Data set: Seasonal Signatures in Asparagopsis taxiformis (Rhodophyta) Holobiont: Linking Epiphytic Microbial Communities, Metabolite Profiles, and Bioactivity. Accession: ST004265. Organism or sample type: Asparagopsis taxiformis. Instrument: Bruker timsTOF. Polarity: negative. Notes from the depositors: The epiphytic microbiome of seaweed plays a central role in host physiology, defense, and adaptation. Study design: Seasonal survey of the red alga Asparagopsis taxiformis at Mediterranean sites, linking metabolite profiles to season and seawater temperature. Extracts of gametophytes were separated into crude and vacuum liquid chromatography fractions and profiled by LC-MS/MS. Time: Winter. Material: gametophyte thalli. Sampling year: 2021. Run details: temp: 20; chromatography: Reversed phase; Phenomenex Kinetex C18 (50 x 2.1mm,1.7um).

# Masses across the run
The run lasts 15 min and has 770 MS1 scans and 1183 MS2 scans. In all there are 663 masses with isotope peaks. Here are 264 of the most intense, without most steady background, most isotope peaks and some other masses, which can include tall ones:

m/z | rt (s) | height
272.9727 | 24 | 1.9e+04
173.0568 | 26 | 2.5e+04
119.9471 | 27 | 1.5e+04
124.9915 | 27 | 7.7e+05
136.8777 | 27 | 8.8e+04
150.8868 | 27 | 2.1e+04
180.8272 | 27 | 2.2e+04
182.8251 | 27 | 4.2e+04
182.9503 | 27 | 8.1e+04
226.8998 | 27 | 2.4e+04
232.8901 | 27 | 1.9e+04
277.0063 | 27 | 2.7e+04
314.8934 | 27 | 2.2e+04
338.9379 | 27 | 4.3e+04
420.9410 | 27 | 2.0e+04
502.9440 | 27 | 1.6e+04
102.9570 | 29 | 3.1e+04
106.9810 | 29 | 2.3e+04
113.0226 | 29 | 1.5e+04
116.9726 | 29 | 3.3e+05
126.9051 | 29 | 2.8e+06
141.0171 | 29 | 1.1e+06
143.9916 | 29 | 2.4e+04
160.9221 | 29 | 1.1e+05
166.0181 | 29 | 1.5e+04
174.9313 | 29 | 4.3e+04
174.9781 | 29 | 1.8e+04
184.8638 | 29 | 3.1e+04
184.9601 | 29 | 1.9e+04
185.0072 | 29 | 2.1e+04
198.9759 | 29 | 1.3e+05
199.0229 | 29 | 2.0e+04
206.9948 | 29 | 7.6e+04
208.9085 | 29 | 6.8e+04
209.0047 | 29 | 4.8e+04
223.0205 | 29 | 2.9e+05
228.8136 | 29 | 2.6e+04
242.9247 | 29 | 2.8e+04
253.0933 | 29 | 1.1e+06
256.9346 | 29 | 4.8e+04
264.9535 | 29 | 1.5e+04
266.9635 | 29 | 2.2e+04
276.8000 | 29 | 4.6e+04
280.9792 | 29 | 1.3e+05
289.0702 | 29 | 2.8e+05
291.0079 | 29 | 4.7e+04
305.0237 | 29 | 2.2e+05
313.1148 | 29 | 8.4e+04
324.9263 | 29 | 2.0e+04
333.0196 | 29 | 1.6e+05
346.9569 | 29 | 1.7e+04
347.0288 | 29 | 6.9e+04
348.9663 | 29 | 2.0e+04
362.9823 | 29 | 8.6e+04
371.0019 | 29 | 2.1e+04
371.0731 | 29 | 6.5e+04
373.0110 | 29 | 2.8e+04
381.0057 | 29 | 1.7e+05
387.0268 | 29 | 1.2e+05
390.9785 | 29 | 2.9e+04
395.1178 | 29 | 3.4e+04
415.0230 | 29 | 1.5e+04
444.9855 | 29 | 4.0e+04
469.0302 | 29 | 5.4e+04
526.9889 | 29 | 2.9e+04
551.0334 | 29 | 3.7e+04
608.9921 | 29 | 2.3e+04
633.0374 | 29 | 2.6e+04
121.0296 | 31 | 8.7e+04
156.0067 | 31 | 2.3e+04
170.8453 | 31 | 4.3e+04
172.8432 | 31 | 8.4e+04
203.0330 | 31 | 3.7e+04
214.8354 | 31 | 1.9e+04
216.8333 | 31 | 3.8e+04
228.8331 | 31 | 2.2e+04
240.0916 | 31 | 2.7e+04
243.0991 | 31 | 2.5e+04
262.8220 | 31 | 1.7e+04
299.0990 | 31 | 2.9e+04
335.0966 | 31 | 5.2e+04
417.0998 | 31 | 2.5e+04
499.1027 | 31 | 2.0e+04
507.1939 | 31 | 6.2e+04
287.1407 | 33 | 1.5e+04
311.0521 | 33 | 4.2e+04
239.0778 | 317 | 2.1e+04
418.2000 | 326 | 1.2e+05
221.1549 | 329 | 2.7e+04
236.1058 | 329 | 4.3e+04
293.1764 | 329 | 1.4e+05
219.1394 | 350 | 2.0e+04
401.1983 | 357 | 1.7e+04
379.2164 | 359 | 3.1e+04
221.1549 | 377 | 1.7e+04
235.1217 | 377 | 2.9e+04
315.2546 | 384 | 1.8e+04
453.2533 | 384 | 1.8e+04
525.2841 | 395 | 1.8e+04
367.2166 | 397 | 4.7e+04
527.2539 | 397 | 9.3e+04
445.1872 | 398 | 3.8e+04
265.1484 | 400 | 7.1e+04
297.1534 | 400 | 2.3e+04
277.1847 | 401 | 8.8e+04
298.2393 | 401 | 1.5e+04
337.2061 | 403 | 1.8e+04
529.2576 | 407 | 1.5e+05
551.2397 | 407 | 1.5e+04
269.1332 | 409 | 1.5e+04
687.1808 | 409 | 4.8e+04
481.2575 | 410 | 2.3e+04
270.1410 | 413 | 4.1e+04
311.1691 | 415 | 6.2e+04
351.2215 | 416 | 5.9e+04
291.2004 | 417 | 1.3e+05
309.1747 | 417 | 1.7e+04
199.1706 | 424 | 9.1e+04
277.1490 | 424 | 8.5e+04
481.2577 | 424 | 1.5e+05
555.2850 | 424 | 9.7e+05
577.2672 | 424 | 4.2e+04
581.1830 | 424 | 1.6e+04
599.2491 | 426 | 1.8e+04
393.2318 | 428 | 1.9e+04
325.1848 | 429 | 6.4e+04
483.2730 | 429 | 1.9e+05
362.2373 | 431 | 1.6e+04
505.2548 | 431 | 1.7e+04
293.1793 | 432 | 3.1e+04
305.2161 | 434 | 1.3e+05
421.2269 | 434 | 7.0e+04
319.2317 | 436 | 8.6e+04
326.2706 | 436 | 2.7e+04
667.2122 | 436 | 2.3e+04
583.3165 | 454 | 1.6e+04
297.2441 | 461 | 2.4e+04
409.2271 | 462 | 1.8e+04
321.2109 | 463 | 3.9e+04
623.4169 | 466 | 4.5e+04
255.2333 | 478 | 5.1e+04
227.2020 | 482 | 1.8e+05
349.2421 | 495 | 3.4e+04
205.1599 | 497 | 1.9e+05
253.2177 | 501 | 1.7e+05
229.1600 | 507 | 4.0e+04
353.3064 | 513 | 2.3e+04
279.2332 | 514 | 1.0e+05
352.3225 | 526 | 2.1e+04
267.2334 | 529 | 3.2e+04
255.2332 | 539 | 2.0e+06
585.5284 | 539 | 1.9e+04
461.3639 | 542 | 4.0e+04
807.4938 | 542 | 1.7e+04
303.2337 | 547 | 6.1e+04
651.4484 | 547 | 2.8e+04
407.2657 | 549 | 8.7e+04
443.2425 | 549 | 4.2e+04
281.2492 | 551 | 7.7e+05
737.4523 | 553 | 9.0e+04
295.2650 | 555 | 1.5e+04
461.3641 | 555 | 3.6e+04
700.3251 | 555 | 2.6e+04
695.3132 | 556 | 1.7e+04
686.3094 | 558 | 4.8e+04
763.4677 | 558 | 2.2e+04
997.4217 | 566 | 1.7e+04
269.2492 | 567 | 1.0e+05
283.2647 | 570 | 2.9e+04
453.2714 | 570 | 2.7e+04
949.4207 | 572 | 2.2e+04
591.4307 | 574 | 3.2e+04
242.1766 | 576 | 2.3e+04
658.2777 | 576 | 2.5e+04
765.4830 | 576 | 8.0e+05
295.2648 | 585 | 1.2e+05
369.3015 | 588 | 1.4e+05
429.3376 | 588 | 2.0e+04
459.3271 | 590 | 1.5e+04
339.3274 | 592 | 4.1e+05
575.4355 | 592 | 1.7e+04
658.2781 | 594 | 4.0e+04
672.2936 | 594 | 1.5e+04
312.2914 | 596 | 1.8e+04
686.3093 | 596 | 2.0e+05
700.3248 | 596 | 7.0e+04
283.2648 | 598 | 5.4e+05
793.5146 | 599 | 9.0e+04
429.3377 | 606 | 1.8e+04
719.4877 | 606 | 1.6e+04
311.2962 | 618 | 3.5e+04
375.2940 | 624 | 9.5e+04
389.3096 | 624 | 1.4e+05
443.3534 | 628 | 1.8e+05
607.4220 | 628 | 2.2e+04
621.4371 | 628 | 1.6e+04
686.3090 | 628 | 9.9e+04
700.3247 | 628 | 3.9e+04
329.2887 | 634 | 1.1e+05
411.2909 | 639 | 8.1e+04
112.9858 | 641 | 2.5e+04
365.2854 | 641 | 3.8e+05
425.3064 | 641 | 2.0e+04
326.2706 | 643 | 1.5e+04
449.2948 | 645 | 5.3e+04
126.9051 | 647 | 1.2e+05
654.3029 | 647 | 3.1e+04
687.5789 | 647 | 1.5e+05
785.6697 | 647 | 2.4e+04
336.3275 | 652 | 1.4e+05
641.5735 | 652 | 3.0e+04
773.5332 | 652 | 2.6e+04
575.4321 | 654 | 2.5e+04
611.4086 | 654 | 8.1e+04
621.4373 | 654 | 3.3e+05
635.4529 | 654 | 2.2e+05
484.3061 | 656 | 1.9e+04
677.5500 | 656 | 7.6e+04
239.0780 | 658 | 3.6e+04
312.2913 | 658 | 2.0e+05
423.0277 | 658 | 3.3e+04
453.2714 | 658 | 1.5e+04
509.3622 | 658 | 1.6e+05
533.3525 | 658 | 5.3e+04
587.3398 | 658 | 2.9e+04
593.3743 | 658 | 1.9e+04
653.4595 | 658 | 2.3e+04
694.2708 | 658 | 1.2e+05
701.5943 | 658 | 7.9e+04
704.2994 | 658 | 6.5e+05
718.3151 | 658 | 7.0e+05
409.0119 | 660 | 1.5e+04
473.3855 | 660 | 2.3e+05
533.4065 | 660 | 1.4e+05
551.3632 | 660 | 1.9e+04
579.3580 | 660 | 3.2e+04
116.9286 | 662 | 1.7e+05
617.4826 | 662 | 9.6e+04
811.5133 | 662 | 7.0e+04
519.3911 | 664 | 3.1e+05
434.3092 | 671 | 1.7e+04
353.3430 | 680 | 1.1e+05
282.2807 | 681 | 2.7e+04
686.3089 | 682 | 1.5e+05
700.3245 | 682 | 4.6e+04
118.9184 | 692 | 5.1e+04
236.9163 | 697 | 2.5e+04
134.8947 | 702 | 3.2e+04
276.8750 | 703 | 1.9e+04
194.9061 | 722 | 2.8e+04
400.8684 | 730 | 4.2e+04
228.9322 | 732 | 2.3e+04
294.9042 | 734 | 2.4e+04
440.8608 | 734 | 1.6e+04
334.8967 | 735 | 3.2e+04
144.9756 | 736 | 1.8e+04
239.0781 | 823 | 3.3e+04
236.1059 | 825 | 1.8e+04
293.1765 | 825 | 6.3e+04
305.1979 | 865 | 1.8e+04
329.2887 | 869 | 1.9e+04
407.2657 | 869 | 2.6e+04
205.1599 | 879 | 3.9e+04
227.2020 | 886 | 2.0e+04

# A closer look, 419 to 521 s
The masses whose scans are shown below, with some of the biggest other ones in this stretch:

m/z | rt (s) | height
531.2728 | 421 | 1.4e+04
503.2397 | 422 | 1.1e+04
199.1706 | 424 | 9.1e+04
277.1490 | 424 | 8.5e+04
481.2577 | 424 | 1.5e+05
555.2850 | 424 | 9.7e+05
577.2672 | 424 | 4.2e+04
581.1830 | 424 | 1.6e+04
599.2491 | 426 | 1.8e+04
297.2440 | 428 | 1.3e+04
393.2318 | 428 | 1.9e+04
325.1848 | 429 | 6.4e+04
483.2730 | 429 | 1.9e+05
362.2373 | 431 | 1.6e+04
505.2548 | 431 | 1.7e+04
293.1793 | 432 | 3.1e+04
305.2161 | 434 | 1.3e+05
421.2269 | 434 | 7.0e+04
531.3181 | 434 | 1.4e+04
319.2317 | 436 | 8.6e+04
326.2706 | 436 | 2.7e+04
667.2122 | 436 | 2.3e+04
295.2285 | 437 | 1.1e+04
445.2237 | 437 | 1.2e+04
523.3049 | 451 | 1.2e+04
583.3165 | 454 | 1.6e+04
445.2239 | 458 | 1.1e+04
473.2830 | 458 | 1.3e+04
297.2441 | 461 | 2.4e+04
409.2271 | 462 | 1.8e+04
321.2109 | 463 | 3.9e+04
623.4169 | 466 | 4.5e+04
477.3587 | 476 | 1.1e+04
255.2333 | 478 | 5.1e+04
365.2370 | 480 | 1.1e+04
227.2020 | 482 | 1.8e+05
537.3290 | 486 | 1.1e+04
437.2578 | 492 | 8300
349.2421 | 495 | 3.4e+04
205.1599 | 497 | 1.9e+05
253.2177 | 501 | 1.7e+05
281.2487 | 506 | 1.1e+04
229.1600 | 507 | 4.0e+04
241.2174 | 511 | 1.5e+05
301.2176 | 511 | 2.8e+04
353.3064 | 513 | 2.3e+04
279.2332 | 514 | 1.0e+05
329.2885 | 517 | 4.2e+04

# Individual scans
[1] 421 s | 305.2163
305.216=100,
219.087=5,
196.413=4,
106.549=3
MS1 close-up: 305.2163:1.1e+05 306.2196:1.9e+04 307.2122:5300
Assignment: Tentative composition C16H33O3S-. Possibly formed in the source.

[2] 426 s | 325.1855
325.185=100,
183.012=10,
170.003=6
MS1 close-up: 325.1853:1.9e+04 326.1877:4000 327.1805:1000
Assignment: Likely formula C18H30O3S ([M-H]-, ion C18H29O3S-). Confidence 0.93. Likely class: Benzene and substituted derivatives. A better scan would help confirm this.
Chance of each structure for C18H30O3S [M-H]-: 4-dodecan-2-ylbenzenesulfonic acid, CCCCCCCCCCC(C)c1ccc(S(=O)(=O)O)cc1 (0.16); 4-dodecan-3-ylbenzenesulfonic acid, CCCCCCCCCC(CC)c1ccc(S(=O)(=O)O)cc1 (0.11); 4-dodecan-4-ylbenzenesulfonic acid, CCCCCCCCC(CCC)c1ccc(S(=O)(=O)O)cc1 (0.05); 4-dodecan-5-ylbenzenesulfonic acid, CCCCCCCC(CCCC)c1ccc(S(=O)(=O)O)cc1 (0.03); something else (0.65)
Annotated peaks: 183.012: C8H7O3S- (C10H22 lost); 325.185: precursor

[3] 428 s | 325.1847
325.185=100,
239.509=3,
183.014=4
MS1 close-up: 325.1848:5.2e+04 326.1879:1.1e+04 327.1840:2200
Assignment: Ion formula C18H29O3S-; adduct and structure open. A better scan would help confirm this.

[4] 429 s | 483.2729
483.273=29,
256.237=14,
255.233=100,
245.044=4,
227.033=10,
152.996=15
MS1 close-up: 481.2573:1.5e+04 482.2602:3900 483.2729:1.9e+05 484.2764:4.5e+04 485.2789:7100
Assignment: lysophosphatidylglycerol; LPG 16:0; C22H45O9P; [M-H]-.
Annotated peaks: 152.996: C3H6O5P-; 227.033: C6H12O7P-; 245.044: C6H14O8P-; 255.233: C16H31O2-; 483.273: precursor

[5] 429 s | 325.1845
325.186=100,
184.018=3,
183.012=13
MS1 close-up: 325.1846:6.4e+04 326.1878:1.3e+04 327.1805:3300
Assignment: Likely formula C18H30O3S ([M-H]-, ion C18H29O3S-). Confidence 0.99.
Chance of each structure for C18H30O3S [M-H]-: 4-dodecan-3-ylbenzenesulfonic acid, CCCCCCCCCC(CC)c1ccc(S(=O)(=O)O)cc1 (0.17); 4-dodecan-6-ylbenzenesulfonic acid, CCCCCCC(CCCCC)c1ccc(S(=O)(=O)O)cc1 (0.12); 4-dodecan-2-ylbenzenesulfonic acid, CCCCCCCCCCC(C)c1ccc(S(=O)(=O)O)cc1 (0.06); Dodecylbenzenesulfonic acid, CCCCCCCCCCCCc1ccc(S(=O)(=O)O)cc1 (0.05); something else (0.60)
Annotated peaks: 183.012: C8H7O3S- (C10H22 lost); 325.186: precursor

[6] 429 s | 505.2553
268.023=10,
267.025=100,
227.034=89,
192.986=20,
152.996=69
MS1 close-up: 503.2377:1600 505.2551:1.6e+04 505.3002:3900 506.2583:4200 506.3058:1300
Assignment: Elutes with scan 4, and together they fit one molecule, C22H45O9P, as [M-H]- there and [M+Na-2H]- here. That would make the ion C22H43NaO9P-.
Annotated peaks: 267.025: C6H13NaO8P-

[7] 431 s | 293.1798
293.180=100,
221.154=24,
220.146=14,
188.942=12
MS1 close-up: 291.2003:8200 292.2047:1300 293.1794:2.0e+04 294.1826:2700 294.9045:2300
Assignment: Ion formula C14H29O4S-; adduct and structure open. A better scan would help confirm this.

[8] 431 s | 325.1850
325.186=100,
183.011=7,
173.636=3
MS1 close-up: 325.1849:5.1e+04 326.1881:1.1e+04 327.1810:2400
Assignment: Ion formula C18H29O3S-; adduct and structure open. A better scan would help confirm this.

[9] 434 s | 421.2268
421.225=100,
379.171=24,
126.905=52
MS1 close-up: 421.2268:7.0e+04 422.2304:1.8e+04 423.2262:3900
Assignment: Tentative composition C20H37O7S-. A better scan would help confirm this.

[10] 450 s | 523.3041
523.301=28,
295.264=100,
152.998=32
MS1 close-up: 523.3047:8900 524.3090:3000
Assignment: Tentatively the lipid LPG 19:1 (C25H49O9P, [M-H]-). Confidence 0.62.
Annotated peaks: 295.264: C19H35O2-; 523.301: precursor

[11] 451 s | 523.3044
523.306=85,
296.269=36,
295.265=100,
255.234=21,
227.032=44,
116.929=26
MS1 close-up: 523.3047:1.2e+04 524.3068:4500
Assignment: Ion formula C25H48O9P-; adduct and structure open. Confidence 1.00. Likely class: Glycerophospholipids.
Annotated peaks: 227.032: C6H12O7P-; 295.265: C19H35O2-; 523.306: precursor

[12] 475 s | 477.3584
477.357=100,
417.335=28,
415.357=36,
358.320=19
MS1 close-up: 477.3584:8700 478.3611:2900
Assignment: Ion formula C29H49O5-; adduct and structure open. A better scan would help confirm this.

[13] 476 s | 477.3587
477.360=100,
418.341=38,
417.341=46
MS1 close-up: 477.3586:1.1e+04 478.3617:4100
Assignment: Ion formula C29H49O5-; adduct and structure open. A better scan would help confirm this.

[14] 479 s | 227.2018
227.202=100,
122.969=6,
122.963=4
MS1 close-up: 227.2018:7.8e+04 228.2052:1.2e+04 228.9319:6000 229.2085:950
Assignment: Ion formula C14H27O2-; adduct and structure open. A better scan would help confirm this.

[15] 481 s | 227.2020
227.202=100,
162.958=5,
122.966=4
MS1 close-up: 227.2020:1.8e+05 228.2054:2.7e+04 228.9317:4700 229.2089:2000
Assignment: Ion formula C14H27O2-; adduct and structure open. A better scan would help confirm this.

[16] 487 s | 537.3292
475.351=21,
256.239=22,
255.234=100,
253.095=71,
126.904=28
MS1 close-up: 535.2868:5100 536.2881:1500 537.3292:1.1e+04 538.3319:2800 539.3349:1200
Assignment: Tentative composition C26H49O11-. This ion alone may not settle the call.

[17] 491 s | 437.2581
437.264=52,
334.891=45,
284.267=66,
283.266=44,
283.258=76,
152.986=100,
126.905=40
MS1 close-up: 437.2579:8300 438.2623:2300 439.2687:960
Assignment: Tentative composition C21H41O7S-.

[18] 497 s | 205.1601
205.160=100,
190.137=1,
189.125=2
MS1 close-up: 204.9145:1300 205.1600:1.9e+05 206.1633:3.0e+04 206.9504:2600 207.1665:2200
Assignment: Ion formula C14H21O-; adduct and structure open. A better scan would help confirm this.

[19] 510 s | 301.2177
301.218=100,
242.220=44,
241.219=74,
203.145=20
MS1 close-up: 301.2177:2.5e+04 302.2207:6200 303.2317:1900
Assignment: Likely formula C20H30O2 ([M-H]-, ion C20H29O2-).

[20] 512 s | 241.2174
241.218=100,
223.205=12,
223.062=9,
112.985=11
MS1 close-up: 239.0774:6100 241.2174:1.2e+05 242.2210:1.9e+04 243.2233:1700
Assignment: Ion formula C15H29O2-; adduct and structure open. A better scan would help confirm this.

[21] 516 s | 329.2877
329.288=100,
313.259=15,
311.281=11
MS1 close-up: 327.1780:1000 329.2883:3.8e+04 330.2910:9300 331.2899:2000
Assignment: Tentative composition C20H41OS-. A better scan would help confirm this.

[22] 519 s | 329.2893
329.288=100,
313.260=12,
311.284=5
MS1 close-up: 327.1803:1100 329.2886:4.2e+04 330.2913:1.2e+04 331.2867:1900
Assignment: Tentative composition C20H41OS-. A better scan would help confirm this.

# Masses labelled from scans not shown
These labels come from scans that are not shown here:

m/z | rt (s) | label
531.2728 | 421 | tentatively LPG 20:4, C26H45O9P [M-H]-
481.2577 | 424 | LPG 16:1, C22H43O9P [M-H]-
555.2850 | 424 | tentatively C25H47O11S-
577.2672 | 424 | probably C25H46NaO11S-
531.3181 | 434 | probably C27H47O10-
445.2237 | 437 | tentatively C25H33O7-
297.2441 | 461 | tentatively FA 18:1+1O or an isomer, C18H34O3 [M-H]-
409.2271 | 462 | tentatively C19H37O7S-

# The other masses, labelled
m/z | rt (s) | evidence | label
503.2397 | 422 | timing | probably [M+Na-2H]- of the molecule that gives 481.2577 (LPG 16:1)
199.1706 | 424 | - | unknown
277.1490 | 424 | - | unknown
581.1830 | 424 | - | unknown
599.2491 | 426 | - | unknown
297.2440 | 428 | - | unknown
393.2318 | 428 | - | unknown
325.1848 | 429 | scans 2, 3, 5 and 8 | probably C18H30O3S [M-H]-
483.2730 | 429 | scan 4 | LPG 16:0, C22H45O9P [M-H]-
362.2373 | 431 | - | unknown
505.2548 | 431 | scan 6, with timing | probably [M+Na-2H]- of the molecule that gives 483.2730 (LPG 16:0)
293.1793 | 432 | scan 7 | probably C14H29O4S-
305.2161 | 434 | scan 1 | tentatively C16H33O3S-
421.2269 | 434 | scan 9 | tentatively C20H37O7S-
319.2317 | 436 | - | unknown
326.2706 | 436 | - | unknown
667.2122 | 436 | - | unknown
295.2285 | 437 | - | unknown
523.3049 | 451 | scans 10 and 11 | tentatively LPG 19:1, C25H49O9P [M-H]-
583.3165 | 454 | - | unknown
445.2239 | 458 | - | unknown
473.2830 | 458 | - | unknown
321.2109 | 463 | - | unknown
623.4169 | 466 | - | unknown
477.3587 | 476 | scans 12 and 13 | probably C29H49O5-
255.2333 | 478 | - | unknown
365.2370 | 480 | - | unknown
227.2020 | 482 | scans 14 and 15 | probably C14H27O2-
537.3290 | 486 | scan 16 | tentatively C26H49O11-
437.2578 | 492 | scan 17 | tentatively C21H41O7S-
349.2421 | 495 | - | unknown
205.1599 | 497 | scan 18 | probably C14H21O-
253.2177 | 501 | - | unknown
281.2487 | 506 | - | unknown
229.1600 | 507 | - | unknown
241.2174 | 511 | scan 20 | probably C15H29O2-
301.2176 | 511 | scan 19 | probably C20H30O2 [M-H]-
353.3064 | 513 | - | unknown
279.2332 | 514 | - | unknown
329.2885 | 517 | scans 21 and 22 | tentatively C20H41OS-

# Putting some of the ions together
- At 424 s, 2 masses probably come from one molecule, LPG 16:1 (C22H43O9P): 481.2577 [M-H]- and 503.2397 [M+Na-2H]-.
- At 429 s, 2 masses probably come from one molecule, LPG 16:0 (C22H45O9P): 483.2730 [M-H]- and 505.2548 [M+Na-2H]-.